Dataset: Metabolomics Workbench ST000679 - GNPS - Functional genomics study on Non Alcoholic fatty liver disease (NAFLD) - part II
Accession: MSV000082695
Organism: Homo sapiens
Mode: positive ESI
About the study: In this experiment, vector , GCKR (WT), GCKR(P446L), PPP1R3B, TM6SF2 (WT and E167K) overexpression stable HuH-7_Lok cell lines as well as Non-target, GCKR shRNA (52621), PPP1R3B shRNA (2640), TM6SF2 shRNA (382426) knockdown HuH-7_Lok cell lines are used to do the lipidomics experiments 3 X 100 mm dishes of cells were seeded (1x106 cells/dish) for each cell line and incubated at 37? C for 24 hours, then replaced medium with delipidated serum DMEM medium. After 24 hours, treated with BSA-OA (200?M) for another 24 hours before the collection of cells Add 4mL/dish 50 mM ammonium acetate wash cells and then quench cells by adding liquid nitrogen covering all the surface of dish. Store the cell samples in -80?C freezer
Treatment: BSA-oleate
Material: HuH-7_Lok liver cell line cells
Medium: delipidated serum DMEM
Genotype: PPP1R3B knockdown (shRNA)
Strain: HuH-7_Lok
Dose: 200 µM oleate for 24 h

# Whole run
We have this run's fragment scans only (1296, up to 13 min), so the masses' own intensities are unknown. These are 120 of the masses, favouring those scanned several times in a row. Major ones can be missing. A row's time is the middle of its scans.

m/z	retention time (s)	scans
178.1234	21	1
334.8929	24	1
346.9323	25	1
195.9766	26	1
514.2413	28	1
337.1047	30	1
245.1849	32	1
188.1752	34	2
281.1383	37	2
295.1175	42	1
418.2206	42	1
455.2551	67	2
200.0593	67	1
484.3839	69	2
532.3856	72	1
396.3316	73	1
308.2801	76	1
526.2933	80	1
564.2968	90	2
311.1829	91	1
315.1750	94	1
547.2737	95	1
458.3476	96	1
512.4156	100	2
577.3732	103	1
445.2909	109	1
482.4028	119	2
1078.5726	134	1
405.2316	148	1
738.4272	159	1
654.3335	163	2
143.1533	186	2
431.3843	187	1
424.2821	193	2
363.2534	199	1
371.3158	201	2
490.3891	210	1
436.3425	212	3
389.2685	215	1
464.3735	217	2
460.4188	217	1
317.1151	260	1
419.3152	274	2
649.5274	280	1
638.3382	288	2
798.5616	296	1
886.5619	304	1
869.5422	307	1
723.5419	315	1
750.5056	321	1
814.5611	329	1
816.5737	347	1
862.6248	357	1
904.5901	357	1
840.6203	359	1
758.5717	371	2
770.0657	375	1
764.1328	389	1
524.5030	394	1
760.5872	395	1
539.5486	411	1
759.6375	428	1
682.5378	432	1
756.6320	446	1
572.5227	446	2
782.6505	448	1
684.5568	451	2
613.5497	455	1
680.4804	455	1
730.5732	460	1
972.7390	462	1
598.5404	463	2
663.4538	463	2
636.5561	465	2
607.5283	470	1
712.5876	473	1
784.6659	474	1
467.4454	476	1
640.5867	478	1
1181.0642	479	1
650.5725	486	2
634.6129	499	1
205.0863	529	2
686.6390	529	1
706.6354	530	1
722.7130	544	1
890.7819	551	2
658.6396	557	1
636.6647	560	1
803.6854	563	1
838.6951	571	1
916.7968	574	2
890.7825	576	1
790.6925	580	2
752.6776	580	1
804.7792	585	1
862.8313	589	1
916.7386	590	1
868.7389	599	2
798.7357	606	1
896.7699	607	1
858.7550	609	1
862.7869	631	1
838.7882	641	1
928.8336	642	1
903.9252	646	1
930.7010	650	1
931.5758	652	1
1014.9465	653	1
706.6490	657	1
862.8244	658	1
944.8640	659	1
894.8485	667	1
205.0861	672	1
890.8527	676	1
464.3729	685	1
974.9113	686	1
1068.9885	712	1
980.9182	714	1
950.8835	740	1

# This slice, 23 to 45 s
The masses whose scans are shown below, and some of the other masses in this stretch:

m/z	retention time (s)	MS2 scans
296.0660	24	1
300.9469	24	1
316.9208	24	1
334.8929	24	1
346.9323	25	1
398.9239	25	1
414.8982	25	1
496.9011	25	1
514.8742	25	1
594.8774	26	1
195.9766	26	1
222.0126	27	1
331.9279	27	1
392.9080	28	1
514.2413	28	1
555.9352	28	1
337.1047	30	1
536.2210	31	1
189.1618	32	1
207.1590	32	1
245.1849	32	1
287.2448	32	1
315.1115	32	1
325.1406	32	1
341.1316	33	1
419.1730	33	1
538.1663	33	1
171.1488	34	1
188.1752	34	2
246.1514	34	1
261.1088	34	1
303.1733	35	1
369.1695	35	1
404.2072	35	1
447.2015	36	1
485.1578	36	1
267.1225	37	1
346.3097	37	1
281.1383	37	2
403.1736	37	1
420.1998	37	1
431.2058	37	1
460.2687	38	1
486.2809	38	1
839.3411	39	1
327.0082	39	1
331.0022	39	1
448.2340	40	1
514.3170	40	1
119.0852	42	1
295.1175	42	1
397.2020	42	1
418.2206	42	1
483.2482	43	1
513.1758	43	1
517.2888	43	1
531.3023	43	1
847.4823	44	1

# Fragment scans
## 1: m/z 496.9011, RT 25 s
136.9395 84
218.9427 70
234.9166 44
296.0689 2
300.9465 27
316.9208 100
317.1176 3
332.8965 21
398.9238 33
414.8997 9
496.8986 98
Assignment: Likely inorganic or metal-containing ion. (p = 0.80)

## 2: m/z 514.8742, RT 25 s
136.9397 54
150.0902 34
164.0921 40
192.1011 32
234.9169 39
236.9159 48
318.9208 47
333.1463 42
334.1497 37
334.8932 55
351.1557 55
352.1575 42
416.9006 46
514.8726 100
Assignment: Likely inorganic or metal-containing ion. (p = 0.80)

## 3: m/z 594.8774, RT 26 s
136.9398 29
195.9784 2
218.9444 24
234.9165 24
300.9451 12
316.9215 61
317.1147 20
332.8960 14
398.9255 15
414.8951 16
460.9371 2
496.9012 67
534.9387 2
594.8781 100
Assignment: Likely inorganic or metal-containing ion. (p = 0.80)

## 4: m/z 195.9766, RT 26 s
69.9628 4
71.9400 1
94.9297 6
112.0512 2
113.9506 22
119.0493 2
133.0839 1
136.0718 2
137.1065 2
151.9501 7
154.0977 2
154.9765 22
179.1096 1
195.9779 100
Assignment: Likely inorganic or metal-containing ion. (p = 0.80)

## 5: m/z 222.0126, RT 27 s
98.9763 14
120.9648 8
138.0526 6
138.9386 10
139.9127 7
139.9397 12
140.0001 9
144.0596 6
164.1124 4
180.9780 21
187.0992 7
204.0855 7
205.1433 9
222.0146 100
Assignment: No annotation.

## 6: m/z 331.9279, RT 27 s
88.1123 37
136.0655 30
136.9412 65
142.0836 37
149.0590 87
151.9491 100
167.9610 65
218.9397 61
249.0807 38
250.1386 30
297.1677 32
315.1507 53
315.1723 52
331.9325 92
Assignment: Low-mass fragments fit 88.1123 C5H14N+.

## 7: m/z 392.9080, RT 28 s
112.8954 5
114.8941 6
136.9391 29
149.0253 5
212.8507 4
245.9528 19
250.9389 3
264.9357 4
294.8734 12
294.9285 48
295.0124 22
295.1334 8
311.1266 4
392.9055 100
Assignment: Likely inorganic or metal-containing ion. (p = 0.80)

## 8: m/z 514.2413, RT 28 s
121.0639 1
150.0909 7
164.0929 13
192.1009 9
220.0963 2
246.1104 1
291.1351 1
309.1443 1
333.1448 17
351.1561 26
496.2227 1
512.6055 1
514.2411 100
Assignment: [M+H]+ of C24H31N7O6, probably N-Acetylpuromycin, COc1ccc(CC(NC(C)=O)C(=O)NC2C(CO)OC(n3cnc4c(N(C)C)ncnc43)C2O)cc1. (p = 0.77). Class: Purine nucleosides.
Candidates for C24H31N7O6 [M+H]+, with the chance of each:
  N-Acetylpuromycin, COc1ccc(CC(NC(C)=O)C(=O)NC2C(CO)OC(n3cnc4c(N(C)C)ncnc43)C2O)cc1: 77%
  not listed: 23%
Fragment ions:
  514.2411 = C24H32N7O6+ precursor
  220.0963 = C12H14NO3+ (*C(=O)C(Cc1ccc(OC)cc1)NC(C)=O)
  164.0929 = C7H10N5+ (*n1cnc2c(N(C)C)ncnc21)
  150.0909 = C9H12NO+

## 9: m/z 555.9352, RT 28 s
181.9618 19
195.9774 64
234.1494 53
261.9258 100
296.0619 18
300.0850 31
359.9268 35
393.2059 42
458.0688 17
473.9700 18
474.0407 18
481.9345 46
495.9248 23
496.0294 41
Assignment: Likely inorganic or metal-containing ion. (p = 0.65)

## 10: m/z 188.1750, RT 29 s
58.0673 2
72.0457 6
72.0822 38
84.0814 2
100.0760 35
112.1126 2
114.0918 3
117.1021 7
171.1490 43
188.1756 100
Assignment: Likely formula C9H21N3O ([M+H]+, ion C9H22N3O+). (p = 0.90). Class: Carboximidic acids and derivatives.
Fragment ions:
  188.1756 = C9H22N3O+ precursor
  171.1490 = C9H19N2O+ (NH3 lost)
  117.1021 = C5H13N2O+ (C4H9N lost)
  114.0918 = C6H12NO+ (C3H10N2 lost)
  112.1126 = C7H14N+ (C2H8N2O lost)
  100.0760 = C5H10NO+ (C4H12N2 lost)
  84.0814 = C5H10N+

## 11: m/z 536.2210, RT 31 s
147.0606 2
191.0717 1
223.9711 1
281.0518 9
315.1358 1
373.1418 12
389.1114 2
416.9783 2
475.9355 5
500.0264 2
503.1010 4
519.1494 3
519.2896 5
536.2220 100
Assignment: Comes out with scan 8, and together they fit one molecule, C24H31N7O6, as [M+H]+ there and [M+Na]+ here. The ion is then C24H31N7NaO6+.

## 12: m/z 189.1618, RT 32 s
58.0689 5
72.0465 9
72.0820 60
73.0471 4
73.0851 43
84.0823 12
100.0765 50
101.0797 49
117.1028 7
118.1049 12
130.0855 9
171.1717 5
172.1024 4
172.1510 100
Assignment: Low-mass fragments fit 117.1028 C5H13N2O+, 100.0765 C5H10NO+.

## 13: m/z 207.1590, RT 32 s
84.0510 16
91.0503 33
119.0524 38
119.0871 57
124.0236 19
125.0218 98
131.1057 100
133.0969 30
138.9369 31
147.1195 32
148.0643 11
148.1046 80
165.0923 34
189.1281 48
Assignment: Tentative composition C10H23O4+. The call may need more than this one scan.

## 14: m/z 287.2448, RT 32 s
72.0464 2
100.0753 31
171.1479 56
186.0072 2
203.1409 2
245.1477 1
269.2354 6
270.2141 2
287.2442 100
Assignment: Ion formula C14H31N4O2+; adduct and structure open. A better scan would help confirm this.

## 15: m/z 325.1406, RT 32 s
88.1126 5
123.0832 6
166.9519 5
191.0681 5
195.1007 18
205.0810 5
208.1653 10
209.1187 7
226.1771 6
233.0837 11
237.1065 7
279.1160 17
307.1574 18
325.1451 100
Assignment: Low-mass fragments fit 88.1126 C5H14N+.

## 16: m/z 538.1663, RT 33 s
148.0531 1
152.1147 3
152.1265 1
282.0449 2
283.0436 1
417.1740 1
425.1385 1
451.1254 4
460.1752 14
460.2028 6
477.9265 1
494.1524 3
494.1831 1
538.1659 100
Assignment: Formula C24H22F2N9O2P ([M+H]+), rings plus double bonds: 18. No structure assigned.
Fragment ions:
  538.1659 = C24H23F2N9O2P+ precursor
  148.0531 = C5H11NO2P+

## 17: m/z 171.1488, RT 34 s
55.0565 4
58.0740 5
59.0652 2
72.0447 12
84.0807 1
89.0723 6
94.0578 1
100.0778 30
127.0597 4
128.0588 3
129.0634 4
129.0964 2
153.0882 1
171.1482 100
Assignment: Elutes with scan 10, and together they fit one molecule, C9H21N3O, as [M+H]+ there and [M+H-NH3]+ here. The ion is then C9H19N2O+.

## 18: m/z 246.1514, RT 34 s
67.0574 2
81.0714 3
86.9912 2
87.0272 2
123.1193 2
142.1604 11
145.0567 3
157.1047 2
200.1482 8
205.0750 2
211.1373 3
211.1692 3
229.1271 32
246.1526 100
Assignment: Tentative composition C12H24NO2S+. A better scan would help confirm this. (p = 0.80).
Fragment ions:
  246.1526 = C12H24NO2S+ precursor
  229.1271 = C12H21O2S+ (NH3 lost)
  157.1047 = C9H17S+ (C3H7NO2 lost)
  87.0272 = C4H7S+

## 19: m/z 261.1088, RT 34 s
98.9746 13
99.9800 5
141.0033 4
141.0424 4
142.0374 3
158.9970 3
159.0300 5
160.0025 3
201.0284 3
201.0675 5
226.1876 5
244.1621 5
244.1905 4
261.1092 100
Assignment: Tentative composition C13H18NaO4+. This ion alone may not settle the call.

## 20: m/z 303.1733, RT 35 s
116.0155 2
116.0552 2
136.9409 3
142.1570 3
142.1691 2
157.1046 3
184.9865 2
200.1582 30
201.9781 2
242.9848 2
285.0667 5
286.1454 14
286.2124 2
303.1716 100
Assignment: Formula candidates: C14H27N2O3S+ 0.70. The first would be C14H26N2O3S as [M+H]+. Under C14H27N2O3S+: fragment formulas: 286.1454 C14H24NO3S+, 157.1046 C9H17S+, 116.0155 C4H6NOS+. Mass differences fit NH3 to 286.1454.

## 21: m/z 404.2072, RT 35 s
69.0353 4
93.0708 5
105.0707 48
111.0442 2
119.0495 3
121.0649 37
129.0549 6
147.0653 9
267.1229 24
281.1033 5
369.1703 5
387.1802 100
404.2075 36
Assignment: Likely formula C22H26O6 ([M+NH4]+, ion C22H30NO6+). (p = 0.99).
Candidates for C22H26O6 [M+NH4]+, with the chance of each:
  Cc1ccc(C2OC3COC(c4ccc(C)cc4)OC3C(C(O)CO)O2)cc1: 47%
  Cc1cccc(C2OC3COC(c4cccc(C)c4)OC3C(C(O)CO)O2)c1: 6%
  Cc1ccccc1C1OC2COC(c3ccccc3C)OC2C(C(O)CO)O1: 5%
  Cc1ccc(C2OCC(C3OC(c4ccc(C)cc4)OC3C(O)CO)O2)cc1: 4%
  not listed: 38%
Fragment ions:
  404.2075 = C22H30NO6+ precursor
  387.1802 = C22H27O6+ (NH3 lost)
  369.1703 = C22H25O5+ (H2O + NH3 lost)
  281.1033 = C14H17O6+
  267.1229 = C14H19O5+
  147.0653 = C6H11O4+
  129.0549 = C6H9O3+
  121.0649 = C8H9O+
  105.0707 = C8H9+
  93.0708 = C7H9+

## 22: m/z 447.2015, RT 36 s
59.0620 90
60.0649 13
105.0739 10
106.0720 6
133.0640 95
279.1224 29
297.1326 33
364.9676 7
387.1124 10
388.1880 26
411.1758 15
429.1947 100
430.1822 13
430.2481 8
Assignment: Tentative composition C24H31O8+. The call may need more than this one scan.

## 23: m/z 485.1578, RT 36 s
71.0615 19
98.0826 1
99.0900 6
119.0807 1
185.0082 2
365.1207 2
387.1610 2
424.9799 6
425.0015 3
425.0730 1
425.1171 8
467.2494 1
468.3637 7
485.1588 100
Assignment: Tentative composition C24H30KO8+. This ion alone may not settle the call.

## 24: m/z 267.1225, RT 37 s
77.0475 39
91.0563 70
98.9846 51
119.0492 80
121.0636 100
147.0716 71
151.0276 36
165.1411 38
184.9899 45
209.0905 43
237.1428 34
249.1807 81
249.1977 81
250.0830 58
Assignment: Mass differences fit C6H10O4 to 121.0636.

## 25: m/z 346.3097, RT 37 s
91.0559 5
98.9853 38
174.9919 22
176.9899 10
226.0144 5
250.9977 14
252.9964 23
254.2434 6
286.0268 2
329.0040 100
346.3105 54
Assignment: Tentative composition C23H40NO+. A better scan would help confirm this. Much of the strong signal is not assigned to this ion.

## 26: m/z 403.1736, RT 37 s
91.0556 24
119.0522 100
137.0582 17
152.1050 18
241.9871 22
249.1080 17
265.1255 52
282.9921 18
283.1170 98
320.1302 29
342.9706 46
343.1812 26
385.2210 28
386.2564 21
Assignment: No annotation.

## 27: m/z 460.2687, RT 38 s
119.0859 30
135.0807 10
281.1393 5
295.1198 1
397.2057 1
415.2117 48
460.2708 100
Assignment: Tentative composition C26H38NO6+. (p = 0.59).
Fragment ions:
  460.2708 = C26H38NO6+ precursor
  415.2117 = C24H31O6+ (C2H7N lost)
  281.1393 = C15H21O5+
  135.0807 = C9H11O+
  119.0859 = C9H11+

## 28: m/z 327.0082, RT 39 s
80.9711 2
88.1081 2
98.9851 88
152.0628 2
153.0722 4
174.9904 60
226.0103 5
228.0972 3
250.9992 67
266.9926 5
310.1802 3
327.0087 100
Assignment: Tentative composition C9H19Cl3O4P+. The call may need more than this one scan.

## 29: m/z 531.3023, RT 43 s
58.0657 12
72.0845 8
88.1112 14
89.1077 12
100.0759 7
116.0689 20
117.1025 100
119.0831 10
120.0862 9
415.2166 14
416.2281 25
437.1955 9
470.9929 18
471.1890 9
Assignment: Low-mass fragments fit 117.1025 C5H13N2O+, 89.1077 C4H13N2+, 88.1112 C5H14N+, 58.0657 C3H8N+.

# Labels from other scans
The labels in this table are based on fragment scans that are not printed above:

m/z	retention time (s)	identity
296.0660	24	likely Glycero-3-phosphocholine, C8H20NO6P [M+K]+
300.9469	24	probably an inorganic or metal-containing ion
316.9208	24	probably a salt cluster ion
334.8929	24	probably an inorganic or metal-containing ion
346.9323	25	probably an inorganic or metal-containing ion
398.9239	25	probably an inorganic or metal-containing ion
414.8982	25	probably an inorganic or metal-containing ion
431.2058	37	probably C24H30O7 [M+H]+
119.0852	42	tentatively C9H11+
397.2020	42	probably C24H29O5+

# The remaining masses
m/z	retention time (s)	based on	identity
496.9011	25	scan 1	probably an inorganic or metal-containing ion
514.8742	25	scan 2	probably an inorganic or metal-containing ion
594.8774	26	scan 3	probably an inorganic or metal-containing ion
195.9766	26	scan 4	probably an inorganic or metal-containing ion
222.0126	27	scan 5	unassigned
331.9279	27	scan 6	unassigned
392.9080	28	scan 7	probably an inorganic or metal-containing ion
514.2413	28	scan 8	likely N-Acetylpuromycin, C24H31N7O6 [M+H]+
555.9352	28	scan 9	probably an inorganic or metal-containing ion
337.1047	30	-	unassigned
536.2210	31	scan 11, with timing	probably [M+Na]+ of the molecule that gives 514.2413 (likely N-Acetylpuromycin)
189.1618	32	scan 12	unassigned
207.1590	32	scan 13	tentatively C10H23O4+
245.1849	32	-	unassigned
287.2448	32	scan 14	probably C14H31N4O2+
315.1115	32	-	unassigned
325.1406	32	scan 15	unassigned
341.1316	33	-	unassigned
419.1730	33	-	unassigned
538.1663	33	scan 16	probably C24H22F2N9O2P [M+H]+
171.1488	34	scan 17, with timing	probably [M+H-NH3]+ of the molecule that gives 188.1752 (C9H21N3O)
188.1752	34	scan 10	probably C9H21N3O [M+H]+
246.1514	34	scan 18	tentatively C12H24NO2S+
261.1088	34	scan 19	tentatively C13H18NaO4+
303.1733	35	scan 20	unassigned
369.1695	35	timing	probably [M+H-H2O]+ of the molecule that gives 404.2072 (C22H26O6)
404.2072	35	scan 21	probably C22H26O6 [M+NH4]+
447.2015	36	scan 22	tentatively C24H31O8+
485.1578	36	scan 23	tentatively C24H30KO8+
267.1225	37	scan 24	unassigned
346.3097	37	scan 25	tentatively C23H40NO+ (the spectrum may be mixed)
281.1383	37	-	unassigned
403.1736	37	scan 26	unassigned
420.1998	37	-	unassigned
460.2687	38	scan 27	tentatively C26H38NO6+
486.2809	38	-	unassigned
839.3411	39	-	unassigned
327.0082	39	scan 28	tentatively C9H19Cl3O4P+
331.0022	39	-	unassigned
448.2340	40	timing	probably [M+NH4]+ of the molecule that gives 431.2058 (C24H30O7)
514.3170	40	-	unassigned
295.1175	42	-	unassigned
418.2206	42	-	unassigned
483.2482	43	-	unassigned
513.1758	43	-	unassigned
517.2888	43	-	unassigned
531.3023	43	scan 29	unassigned
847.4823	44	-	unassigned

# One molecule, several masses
- At 28 s, 2 masses probably come from one molecule, likely N-Acetylpuromycin (C24H31N7O6): 514.2413 [M+H]+ and 536.2210 [M+Na]+.
- At 34 s, 2 masses probably come from one molecule, C9H21N3O: 188.1752 [M+H]+ and 171.1488 [M+H-NH3]+.
- At 35 s, 2 masses probably come from one molecule, C22H26O6: 404.2072 [M+NH4]+ and 369.1695 [M+H-H2O]+.
- At 37 s, 2 masses probably come from one molecule, C24H30O7: 431.2058 [M+H]+ and 448.2340 [M+NH4]+.